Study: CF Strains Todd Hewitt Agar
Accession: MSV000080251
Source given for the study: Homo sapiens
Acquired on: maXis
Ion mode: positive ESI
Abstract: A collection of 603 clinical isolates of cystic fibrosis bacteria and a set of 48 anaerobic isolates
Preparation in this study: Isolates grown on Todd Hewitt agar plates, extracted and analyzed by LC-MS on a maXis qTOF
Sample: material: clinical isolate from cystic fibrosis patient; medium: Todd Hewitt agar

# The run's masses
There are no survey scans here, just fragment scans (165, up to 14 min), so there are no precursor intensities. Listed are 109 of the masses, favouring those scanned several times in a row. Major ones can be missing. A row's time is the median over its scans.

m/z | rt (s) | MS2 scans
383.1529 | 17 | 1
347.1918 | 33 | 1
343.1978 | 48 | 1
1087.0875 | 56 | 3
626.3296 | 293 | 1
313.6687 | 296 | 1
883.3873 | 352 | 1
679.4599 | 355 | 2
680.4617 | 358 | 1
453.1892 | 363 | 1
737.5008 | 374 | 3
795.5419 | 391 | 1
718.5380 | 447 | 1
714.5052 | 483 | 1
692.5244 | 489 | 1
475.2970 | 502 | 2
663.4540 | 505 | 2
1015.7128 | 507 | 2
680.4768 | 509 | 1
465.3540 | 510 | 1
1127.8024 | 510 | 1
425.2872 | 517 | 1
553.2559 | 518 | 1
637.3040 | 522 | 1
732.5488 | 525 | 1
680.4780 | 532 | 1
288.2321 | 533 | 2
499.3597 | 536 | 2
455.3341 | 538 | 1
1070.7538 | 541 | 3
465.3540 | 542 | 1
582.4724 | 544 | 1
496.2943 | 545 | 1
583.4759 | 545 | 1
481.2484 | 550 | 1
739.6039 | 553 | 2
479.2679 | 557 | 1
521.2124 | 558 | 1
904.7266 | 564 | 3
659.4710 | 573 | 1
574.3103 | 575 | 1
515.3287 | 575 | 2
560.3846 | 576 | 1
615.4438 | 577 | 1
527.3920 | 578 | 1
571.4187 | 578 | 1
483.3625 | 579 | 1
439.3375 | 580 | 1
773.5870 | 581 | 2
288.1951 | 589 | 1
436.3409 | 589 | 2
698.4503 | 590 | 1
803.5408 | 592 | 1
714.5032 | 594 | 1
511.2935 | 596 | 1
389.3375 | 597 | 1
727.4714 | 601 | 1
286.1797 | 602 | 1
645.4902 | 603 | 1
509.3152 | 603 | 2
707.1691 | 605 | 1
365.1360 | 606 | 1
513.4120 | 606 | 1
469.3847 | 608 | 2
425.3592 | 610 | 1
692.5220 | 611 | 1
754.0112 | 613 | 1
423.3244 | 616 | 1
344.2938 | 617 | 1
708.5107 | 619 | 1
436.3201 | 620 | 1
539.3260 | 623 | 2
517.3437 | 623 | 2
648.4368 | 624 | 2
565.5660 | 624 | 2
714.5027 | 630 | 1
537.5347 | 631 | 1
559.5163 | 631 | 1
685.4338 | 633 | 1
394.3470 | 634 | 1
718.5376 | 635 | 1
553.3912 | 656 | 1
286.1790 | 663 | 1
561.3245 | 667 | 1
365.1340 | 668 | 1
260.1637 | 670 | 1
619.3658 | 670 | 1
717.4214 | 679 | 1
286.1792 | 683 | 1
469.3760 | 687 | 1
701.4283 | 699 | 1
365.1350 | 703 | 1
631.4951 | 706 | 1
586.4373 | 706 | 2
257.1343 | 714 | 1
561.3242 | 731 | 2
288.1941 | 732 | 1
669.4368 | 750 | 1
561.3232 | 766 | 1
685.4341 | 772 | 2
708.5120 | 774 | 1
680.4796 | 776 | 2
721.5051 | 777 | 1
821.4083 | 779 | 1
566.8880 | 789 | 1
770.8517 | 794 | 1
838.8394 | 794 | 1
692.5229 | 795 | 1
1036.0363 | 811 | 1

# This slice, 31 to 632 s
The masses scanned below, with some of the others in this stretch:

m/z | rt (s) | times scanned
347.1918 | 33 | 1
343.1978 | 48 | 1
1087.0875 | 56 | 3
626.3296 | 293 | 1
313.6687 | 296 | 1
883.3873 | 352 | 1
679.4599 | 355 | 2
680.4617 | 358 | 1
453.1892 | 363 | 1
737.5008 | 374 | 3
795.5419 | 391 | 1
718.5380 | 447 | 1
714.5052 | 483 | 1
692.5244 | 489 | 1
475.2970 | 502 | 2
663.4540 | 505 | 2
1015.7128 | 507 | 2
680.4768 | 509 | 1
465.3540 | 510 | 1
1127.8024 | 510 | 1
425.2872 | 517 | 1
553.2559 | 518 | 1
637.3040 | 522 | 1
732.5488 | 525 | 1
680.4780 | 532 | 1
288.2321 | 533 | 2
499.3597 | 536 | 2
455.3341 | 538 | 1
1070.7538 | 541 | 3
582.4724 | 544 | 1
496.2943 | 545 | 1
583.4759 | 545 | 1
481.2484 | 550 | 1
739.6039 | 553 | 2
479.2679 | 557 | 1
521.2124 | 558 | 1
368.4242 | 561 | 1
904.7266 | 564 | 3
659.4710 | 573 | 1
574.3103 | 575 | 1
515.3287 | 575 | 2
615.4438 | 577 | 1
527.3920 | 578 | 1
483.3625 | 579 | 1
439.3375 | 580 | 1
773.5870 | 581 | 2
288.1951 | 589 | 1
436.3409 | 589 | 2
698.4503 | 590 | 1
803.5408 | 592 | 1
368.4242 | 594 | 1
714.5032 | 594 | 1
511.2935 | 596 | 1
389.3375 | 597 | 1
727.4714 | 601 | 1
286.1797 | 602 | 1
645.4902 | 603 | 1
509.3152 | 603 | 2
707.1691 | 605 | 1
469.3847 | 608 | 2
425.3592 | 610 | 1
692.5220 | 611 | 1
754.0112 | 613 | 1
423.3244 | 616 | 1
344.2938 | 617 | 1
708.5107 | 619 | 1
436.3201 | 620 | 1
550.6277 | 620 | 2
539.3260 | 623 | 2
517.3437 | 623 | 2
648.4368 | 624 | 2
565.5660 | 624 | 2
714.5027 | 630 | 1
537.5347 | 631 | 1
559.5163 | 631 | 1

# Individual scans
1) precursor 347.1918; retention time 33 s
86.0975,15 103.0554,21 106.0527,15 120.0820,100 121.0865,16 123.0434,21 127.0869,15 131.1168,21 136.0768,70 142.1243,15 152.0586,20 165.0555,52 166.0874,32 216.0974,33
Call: Best ion formula, uncertain: C14H27N4O6+. The call may need more than this one scan.

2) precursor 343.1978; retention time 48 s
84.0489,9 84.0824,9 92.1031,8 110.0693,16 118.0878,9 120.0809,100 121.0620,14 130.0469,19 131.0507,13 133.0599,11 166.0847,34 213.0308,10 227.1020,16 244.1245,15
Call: Likely formula C15H26N4O5 ([M+H]+, ion C15H27N4O5+). A better scan would help confirm this.
Peaks:
  m/z 227.1020 C10H15N2O4+
  m/z 166.0847 C9H12NO2+
  m/z 133.0599 C4H9N2O3+
  m/z 120.0809 C8H10N+
Structure candidates for C15H26N4O5 [M+H]+, most likely first:
  Val-Pro-Gln, CC(C)C(N)C(=O)N1CCCC1C(=O)NC(CCC(N)=O)C(=O)O, p=0.43
  other, p=0.57

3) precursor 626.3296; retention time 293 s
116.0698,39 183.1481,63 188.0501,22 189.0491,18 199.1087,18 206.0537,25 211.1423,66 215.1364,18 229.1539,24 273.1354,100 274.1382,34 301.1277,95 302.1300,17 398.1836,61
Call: Likely formula C31H43N7O7 ([M+H]+, ion C31H44N7O7+). A better scan would help confirm this.
Peaks:
  m/z 398.1836 C20H24N5O4+
  m/z 229.1539 C11H21N2O3+
  m/z 211.1423 C11H19N2O2+
  m/z 199.1087 C9H15N2O3+
  m/z 189.0491 C6H9N2O5+
  m/z 183.1481 C10H19N2O+
  m/z 116.0698 C5H10NO2+

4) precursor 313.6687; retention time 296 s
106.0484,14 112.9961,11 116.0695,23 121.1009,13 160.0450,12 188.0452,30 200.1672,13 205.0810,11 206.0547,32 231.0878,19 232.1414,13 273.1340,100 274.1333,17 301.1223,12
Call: Small ions: 106.0484 C3H8NO3+. No formula scored well. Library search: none.

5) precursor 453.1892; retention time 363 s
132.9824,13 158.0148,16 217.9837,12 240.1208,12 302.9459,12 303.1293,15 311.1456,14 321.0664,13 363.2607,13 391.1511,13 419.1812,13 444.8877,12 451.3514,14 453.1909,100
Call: Best ion formula, uncertain: C24H30NaO7+. Another ion of the same compound would help confirm this.

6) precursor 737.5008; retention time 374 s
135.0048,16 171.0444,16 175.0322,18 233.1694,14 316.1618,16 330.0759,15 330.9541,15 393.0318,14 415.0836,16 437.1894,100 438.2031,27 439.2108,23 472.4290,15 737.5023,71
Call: No formula scored well. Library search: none.

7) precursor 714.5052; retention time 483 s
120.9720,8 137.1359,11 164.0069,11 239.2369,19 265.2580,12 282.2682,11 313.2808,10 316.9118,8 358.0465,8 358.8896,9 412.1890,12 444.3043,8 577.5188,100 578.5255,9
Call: Best ion formula, uncertain: C39H73NO8P+. A better scan would help confirm this.
Peaks:
  m/z 577.5188 C37H69O4+
  m/z 444.3043 C20H47NO7P+
  m/z 239.2369 C16H31O+

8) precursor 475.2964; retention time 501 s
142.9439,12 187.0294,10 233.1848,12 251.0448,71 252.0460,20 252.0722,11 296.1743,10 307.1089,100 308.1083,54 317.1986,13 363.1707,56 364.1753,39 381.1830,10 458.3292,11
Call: Best ion formula, uncertain: C28H44O4P+. Likely class: Organic phosphoric acids and derivatives.
Peaks:
  m/z 363.1707 C20H28O4P+
  m/z 307.1089 C16H20O4P+
  m/z 251.0448 C12H12O4P+
Structure candidates for C28H43O4P [M+H]+, most likely first:
  CC(C)(C)CC(C)(C)c1ccc(OP(=O)(O)Oc2ccc(C(C)(C)CC(C)(C)C)cc2)cc1, p=0.29
  bis(2,4-ditert-butylphenyl) hydrogen phosphate, CC(C)(C)c1ccc(OP(=O)(O)Oc2ccc(C(C)(C)C)cc2C(C)(C)C)c(C(C)(C)C)c1, p=0.08
  bis(4-tert-butylphenyl) 2-ethylhexyl phosphate, CCCCC(CC)COP(=O)(Oc1ccc(C(C)(C)C)cc1)Oc1ccc(C(C)(C)C)cc1, p=0.05
  bis(2,3-ditert-butylphenyl) hydrogen phosphate, CC(C)(C)c1cccc(OP(=O)(O)Oc2cccc(C(C)(C)C)c2C(C)(C)C)c1C(C)(C)C, p=0.03
  other, p=0.55

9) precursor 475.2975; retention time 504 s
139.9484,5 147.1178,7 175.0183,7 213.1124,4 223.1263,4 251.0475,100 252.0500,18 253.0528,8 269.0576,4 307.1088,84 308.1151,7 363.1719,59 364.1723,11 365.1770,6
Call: Likely formula C28H43O4P ([M+H]+, ion C28H44O4P+). Likely class: Organic phosphoric acids and derivatives.
Peaks:
  m/z 363.1719 C20H28O4P+
  m/z 307.1088 C16H20O4P+

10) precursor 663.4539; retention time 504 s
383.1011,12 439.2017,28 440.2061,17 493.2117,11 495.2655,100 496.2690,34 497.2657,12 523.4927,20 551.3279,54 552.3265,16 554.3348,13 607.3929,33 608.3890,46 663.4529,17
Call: Likely formula C42H63O4P ([M+H]+, ion C42H64O4P+). Likely class: Organic phosphoric acids and derivatives.
Peaks:
  m/z 663.4529 C42H64O4P+ (precursor)
  m/z 607.3929 C38H56O4P+ (C4H8 lost)
  m/z 551.3279 C34H48O4P+
  m/z 495.2655 C30H40O4P+
  m/z 439.2017 C26H32O4P+
Structure candidates for C42H63O4P [M+H]+, most likely first:
  Tris(2,4-di-tert-butylphenyl)phosphate, CC(C)(C)c1ccc(OP(=O)(Oc2ccc(C(C)(C)C)cc2C(C)(C)C)Oc2ccc(C(C)(C)C)cc2C(C)(C)C)c(C(C)(C)C)c1, p=0.31
  tris(2,6-ditert-butylphenyl) phosphate, CC(C)(C)c1cccc(C(C)(C)C)c1OP(=O)(Oc1c(C(C)(C)C)cccc1C(C)(C)C)Oc1c(C(C)(C)C)cccc1C(C)(C)C, p=0.07
  CC(C)(C)c1cc(OP(=O)(Oc2ccc(C(C)(C)C)cc2C(C)(C)C)Oc2ccc(C(C)(C)C)cc2C(C)(C)C)cc(C(C)(C)C)c1, p=0.05
  other, p=0.57

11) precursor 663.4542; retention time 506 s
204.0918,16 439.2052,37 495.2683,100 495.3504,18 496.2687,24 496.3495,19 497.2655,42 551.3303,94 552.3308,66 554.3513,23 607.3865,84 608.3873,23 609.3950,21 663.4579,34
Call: Losses from the precursor: C4H8 to 607.3865. No formula scored well. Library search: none.

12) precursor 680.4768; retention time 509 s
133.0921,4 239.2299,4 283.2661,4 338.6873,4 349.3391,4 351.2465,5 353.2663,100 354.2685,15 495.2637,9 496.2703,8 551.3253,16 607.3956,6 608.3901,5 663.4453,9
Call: Elutes with scan 10, and together they fit one molecule, C42H63O4P, as [M+H]+ there and [M+NH4]+ here. So this ion is probably C42H67NO4P+.

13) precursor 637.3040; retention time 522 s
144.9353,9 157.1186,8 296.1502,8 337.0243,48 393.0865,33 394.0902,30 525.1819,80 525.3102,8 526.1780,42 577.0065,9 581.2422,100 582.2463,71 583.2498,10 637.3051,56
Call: Best ion formula, uncertain: C33H51O8P2+.
Peaks:
  m/z 637.3051 C33H51O8P2+ (precursor)
  m/z 581.2422 C29H43O8P2+ (C4H8 lost)
  m/z 525.3102 C32H46O4P+
  m/z 525.1819 C25H35O8P2+
  m/z 393.0865 C15H23O8P2+
Structure candidates for C33H50O8P2 [M+H]+, most likely first:
  CC(C)(C)c1ccc(OP2(=O)OCC3(CO2)COP(=O)(Oc2ccc(C(C)(C)C)cc2C(C)(C)C)OC3)c(C(C)(C)C)c1, p=0.47
  other, p=0.53

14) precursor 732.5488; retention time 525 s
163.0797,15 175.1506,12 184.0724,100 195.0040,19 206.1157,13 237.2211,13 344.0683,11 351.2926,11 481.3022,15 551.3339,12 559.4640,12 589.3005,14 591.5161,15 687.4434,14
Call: Likely the lipid PE 35:1 (C40H78NO8P, [M+H]+). A better scan would help confirm this.
Peaks:
  m/z 237.2211 C16H29O+
  m/z 206.1157 C12H16NO2+
  m/z 195.0040 C5H8O6P+
  m/z 184.0724 C5H15NO4P+

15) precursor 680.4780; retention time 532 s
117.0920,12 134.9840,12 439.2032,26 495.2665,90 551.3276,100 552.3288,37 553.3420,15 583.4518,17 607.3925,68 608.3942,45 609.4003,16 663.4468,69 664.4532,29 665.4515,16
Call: Likely Tris(2,4-di-tert-butylphenyl)phosphate, CC(C)(C)c1ccc(OP(=O)(Oc2ccc(C(C)(C)C)cc2C(C)(C)C)Oc2ccc(C(C)(C)C)cc2C(C)(C)C)c(C(C)(C)C)c1 or a close isomer (C42H63O4P, [M+NH4]+). Likely class: Organic phosphoric acids and derivatives.
Peaks:
  m/z 663.4468 C42H64O4P+ (NH3 lost)
  m/z 607.3925 C38H56O4P+ (C4H11N lost)
  m/z 553.3420 C34H50O4P+
  m/z 551.3276 C34H48O4P+
  m/z 495.2665 C30H40O4P+
  m/z 439.2032 C26H32O4P+
  m/z 134.9840 C3H4O4P+
Structure candidates for C42H63O4P [M+NH4]+, most likely first:
  Tris(2,4-di-tert-butylphenyl)phosphate, CC(C)(C)c1ccc(OP(=O)(Oc2ccc(C(C)(C)C)cc2C(C)(C)C)Oc2ccc(C(C)(C)C)cc2C(C)(C)C)c(C(C)(C)C)c1, p=0.41
  other, p=0.59

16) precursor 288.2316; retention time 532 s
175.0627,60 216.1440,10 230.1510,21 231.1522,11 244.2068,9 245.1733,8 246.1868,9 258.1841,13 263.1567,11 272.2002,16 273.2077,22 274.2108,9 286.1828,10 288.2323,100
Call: Best ion formula, uncertain: C19H30NO+.

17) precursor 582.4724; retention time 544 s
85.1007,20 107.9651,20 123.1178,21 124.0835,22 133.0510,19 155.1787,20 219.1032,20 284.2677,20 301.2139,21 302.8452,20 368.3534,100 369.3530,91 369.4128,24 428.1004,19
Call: Best ion formula, uncertain: C34H64NO6+.

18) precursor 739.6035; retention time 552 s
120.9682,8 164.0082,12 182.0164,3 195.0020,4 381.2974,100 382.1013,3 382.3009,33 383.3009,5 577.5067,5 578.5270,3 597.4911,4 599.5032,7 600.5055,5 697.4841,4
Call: Composition C42H84NaO8+; not identified further. A better scan would help confirm this.
Peaks:
  m/z 577.5067 C33H69O7+

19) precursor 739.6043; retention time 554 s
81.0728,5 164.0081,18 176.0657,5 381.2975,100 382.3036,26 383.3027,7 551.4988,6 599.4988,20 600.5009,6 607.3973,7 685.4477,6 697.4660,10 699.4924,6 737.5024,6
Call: Composition C42H84NaO8+; not identified further. A better scan would help confirm this.

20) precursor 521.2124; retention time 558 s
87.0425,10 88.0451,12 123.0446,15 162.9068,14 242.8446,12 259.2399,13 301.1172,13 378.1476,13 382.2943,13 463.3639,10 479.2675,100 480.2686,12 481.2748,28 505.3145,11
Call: Small ions: 123.0446 C7H7O2+, 87.0425 C4H7O2+. No formula scored well. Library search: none.

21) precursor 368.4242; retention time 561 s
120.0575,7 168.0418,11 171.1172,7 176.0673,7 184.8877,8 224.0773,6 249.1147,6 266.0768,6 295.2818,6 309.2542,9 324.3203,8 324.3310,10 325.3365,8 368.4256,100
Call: Best ion formula, uncertain: C25H54N+. A better scan would help confirm this.

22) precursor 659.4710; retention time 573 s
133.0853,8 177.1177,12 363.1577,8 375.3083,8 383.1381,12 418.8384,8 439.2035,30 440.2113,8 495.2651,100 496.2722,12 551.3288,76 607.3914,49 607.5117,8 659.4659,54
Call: Best ion formula, uncertain: C34H68NaO10+. Another ion of the same compound would help confirm this. Some main peaks are unassigned, so the spectrum may be mixed.

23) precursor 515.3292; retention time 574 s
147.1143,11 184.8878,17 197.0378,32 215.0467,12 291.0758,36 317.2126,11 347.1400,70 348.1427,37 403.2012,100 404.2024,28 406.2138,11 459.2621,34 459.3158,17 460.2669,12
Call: Likely formula C31H47O4P ([M+H]+, ion C31H48O4P+).
Peaks:
  m/z 459.2621 C27H40O4P+ (C4H8 lost)
  m/z 403.2012 C23H32O4P+
  m/z 347.1400 C19H24O4P+
  m/z 291.0758 C15H16O4P+
Structure candidates for C31H47O4P [M+H]+, most likely first:
  CC(=O)CP(=O)(Oc1ccc(C(C)(C)C)cc1C(C)(C)C)Oc1ccc(C(C)(C)C)cc1C(C)(C)C (in silico), p=0.06
  CC(C)(C)c1cc2c(c(C(C)(C)C)c1)OP(=O)(O)Oc1c(cc(C(C)(C)C)cc1C(C)(C)C)CCC2, p=0.06
  other, p=0.88

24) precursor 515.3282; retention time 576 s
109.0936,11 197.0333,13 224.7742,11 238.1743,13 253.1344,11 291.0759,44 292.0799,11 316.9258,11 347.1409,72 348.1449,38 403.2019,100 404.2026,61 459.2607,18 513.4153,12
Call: Best ion formula, uncertain: C31H48O4P+.
Peaks:
  m/z 459.2607 C27H40O4P+ (C4H8 lost)
  m/z 403.2019 C23H32O4P+
  m/z 347.1409 C19H24O4P+
  m/z 291.0759 C15H16O4P+

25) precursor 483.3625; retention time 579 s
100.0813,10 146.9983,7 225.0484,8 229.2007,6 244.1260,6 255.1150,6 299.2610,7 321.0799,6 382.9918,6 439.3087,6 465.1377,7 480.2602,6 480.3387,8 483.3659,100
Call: Best ion formula, uncertain: C26H52NaO6+. Another ion of the same compound would help confirm this.

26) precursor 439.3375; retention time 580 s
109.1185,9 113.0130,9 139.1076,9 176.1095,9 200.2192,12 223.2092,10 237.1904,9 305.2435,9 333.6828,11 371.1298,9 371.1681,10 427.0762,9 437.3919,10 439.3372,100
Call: Best ion formula, uncertain: C24H48NaO5+. Another ion of the same compound would help confirm this.

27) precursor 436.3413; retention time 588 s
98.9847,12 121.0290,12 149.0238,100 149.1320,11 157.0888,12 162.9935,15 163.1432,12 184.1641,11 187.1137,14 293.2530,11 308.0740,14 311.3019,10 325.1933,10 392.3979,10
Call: Best ion formula, uncertain: C26H46NO4+. A better scan would help confirm this.
Peaks:
  m/z 149.1320 C11H17+
  m/z 149.0238 C8H5O3+
  m/z 121.0290 C7H5O2+

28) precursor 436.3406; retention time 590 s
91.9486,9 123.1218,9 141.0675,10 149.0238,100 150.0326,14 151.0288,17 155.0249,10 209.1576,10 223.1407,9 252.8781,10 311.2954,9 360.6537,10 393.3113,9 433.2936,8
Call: Best ion formula, uncertain: C26H46NO4+. Likely class: Benzene and substituted derivatives.
Peaks:
  m/z 311.2954 C20H39O2+
  m/z 149.0238 C8H5O3+

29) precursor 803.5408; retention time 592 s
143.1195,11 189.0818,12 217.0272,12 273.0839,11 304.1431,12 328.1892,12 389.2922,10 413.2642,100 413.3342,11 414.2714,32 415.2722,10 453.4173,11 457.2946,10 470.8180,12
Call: Best ion formula, uncertain: C48H76NaO8+.
Peaks:
  m/z 413.3342 C26H46NaO2+

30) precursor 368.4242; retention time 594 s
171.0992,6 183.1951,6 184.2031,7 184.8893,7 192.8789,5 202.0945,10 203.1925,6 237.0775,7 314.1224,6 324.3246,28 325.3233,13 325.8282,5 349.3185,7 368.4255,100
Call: Best ion formula, uncertain: C25H54N+. A better scan would help confirm this.

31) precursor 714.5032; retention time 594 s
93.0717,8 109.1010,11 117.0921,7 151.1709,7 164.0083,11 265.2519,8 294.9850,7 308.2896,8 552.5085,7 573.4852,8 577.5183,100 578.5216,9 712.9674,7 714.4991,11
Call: Best ion formula, uncertain: C39H73NO8P+. Likely class: Glycerophospholipids.
Peaks:
  m/z 714.4991 C39H73NO8P+ (precursor)
  m/z 577.5183 C37H69O4+
  m/z 573.4852 C37H65O4+
  m/z 265.2519 C18H33O+
  m/z 109.1010 C8H13+

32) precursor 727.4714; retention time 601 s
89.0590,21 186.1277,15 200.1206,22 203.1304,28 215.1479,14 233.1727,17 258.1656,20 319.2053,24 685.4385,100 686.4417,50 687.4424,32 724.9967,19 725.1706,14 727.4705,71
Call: Small ions: 89.0590 C4H9O2+. No formula scored well. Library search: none.

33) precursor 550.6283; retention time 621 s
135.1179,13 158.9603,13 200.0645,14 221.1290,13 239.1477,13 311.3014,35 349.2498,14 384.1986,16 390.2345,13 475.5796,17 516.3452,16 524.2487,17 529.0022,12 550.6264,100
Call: Best ion formula, uncertain: C38H80N+. Some main peaks are unassigned, so the spectrum may be mixed.

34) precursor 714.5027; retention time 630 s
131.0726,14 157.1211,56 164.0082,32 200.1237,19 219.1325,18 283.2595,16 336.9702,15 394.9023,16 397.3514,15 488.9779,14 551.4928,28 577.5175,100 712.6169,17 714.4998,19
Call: A weak lead: PE 32:0, C37H74NO8P, [M+Na]+.

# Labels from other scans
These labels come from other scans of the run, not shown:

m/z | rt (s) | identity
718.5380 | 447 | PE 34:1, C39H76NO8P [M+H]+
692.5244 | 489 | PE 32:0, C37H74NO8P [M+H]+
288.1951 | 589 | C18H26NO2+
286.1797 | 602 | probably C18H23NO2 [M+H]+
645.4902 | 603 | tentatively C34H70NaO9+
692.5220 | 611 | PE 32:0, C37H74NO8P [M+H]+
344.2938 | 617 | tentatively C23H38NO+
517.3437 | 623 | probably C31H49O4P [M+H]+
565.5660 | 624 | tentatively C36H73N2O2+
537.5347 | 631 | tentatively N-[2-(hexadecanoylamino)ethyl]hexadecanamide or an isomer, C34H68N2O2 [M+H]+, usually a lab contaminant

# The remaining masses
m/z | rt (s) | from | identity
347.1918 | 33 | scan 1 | tentatively C14H27N4O6+
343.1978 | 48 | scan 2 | probably C15H26N4O5 [M+H]+
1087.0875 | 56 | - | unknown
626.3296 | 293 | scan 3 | probably C31H43N7O7 [M+H]+
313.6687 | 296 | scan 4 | unknown
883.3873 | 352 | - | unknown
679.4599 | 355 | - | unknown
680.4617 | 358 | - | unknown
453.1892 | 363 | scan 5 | tentatively C24H30NaO7+
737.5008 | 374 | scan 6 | unknown
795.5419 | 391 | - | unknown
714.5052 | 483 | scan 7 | tentatively C39H73NO8P+
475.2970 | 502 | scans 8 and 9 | probably C28H43O4P [M+H]+
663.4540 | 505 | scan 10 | probably C42H63O4P [M+H]+
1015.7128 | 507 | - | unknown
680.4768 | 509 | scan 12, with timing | probably [M+NH4]+ of the molecule that gives 663.4540 (C42H63O4P)
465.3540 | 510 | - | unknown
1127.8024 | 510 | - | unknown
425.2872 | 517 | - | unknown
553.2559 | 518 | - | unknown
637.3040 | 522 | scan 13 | tentatively C33H51O8P2+
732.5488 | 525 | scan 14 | likely PE 35:1, C40H78NO8P [M+H]+
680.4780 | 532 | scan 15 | likely Tris(2,4-di-tert-butylphenyl)phosphate or an isomer, C42H63O4P [M+NH4]+, usually a lab contaminant
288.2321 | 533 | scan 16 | tentatively C19H30NO+
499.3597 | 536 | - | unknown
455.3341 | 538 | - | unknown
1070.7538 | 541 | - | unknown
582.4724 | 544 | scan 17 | tentatively C34H64NO6+
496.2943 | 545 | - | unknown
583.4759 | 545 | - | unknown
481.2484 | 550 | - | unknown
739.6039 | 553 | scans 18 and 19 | probably C42H84NaO8+
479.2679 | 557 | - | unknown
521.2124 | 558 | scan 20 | unknown
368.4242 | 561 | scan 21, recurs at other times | tentatively C25H54N+ (perhaps background, or a peak's tail)
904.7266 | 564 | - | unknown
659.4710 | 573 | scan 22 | tentatively C34H68NaO10+ (the spectrum may be mixed), in a PEG-type series, so probably a contaminant
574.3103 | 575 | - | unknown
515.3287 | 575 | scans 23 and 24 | probably C31H47O4P [M+H]+
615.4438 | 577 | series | probably an ethoxylated polymer, one of a series 44.026 Da apart in neutral mass
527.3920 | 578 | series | probably an ethoxylated polymer, one of a series 44.026 Da apart in neutral mass
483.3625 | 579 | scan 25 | tentatively C26H52NaO6+, in a PEG-type series, so probably a contaminant
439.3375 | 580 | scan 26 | tentatively C24H48NaO5+, in a PEG-type series, so probably a contaminant
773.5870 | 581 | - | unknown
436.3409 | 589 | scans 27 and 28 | tentatively C26H46NO4+
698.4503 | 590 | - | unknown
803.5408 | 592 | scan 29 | tentatively C48H76NaO8+
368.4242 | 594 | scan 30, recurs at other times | tentatively C25H54N+ (perhaps background, or a peak's tail)
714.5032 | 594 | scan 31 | tentatively C39H73NO8P+
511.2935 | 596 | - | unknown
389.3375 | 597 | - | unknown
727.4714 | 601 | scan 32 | unknown
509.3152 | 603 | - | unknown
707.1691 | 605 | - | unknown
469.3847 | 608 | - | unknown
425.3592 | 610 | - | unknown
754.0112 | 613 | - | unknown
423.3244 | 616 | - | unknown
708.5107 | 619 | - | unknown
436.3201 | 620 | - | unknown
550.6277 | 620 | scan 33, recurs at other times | tentatively C38H80N+ (the spectrum may be mixed) (perhaps background, or a peak's tail)
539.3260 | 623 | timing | probably [M+Na]+ of the molecule that gives 517.3437 (C31H49O4P)
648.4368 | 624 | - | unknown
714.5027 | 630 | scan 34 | tentatively PE 32:0, C37H74NO8P [M+Na]+
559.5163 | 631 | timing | probably [M+Na]+ of the molecule that gives 537.5347 (tentatively N-[2-(hexadecanoylamino)ethyl]hexadecanamide or an isomer), usually a lab contaminant

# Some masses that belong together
- At 505 s, 2 masses probably come from one molecule, C42H63O4P: 663.4540 [M+H]+ and 680.4768 [M+NH4]+.
- At 623 s, 2 masses probably come from one molecule, C31H49O4P: 517.3437 [M+H]+ and 539.3260 [M+Na]+.
- At 631 s, 2 masses probably come from one molecule, tentatively N-[2-(hexadecanoylamino)ethyl]hexadecanamide or an isomer (C34H68N2O2), usually a lab contaminant: 537.5347 [M+H]+ and 559.5163 [M+Na]+.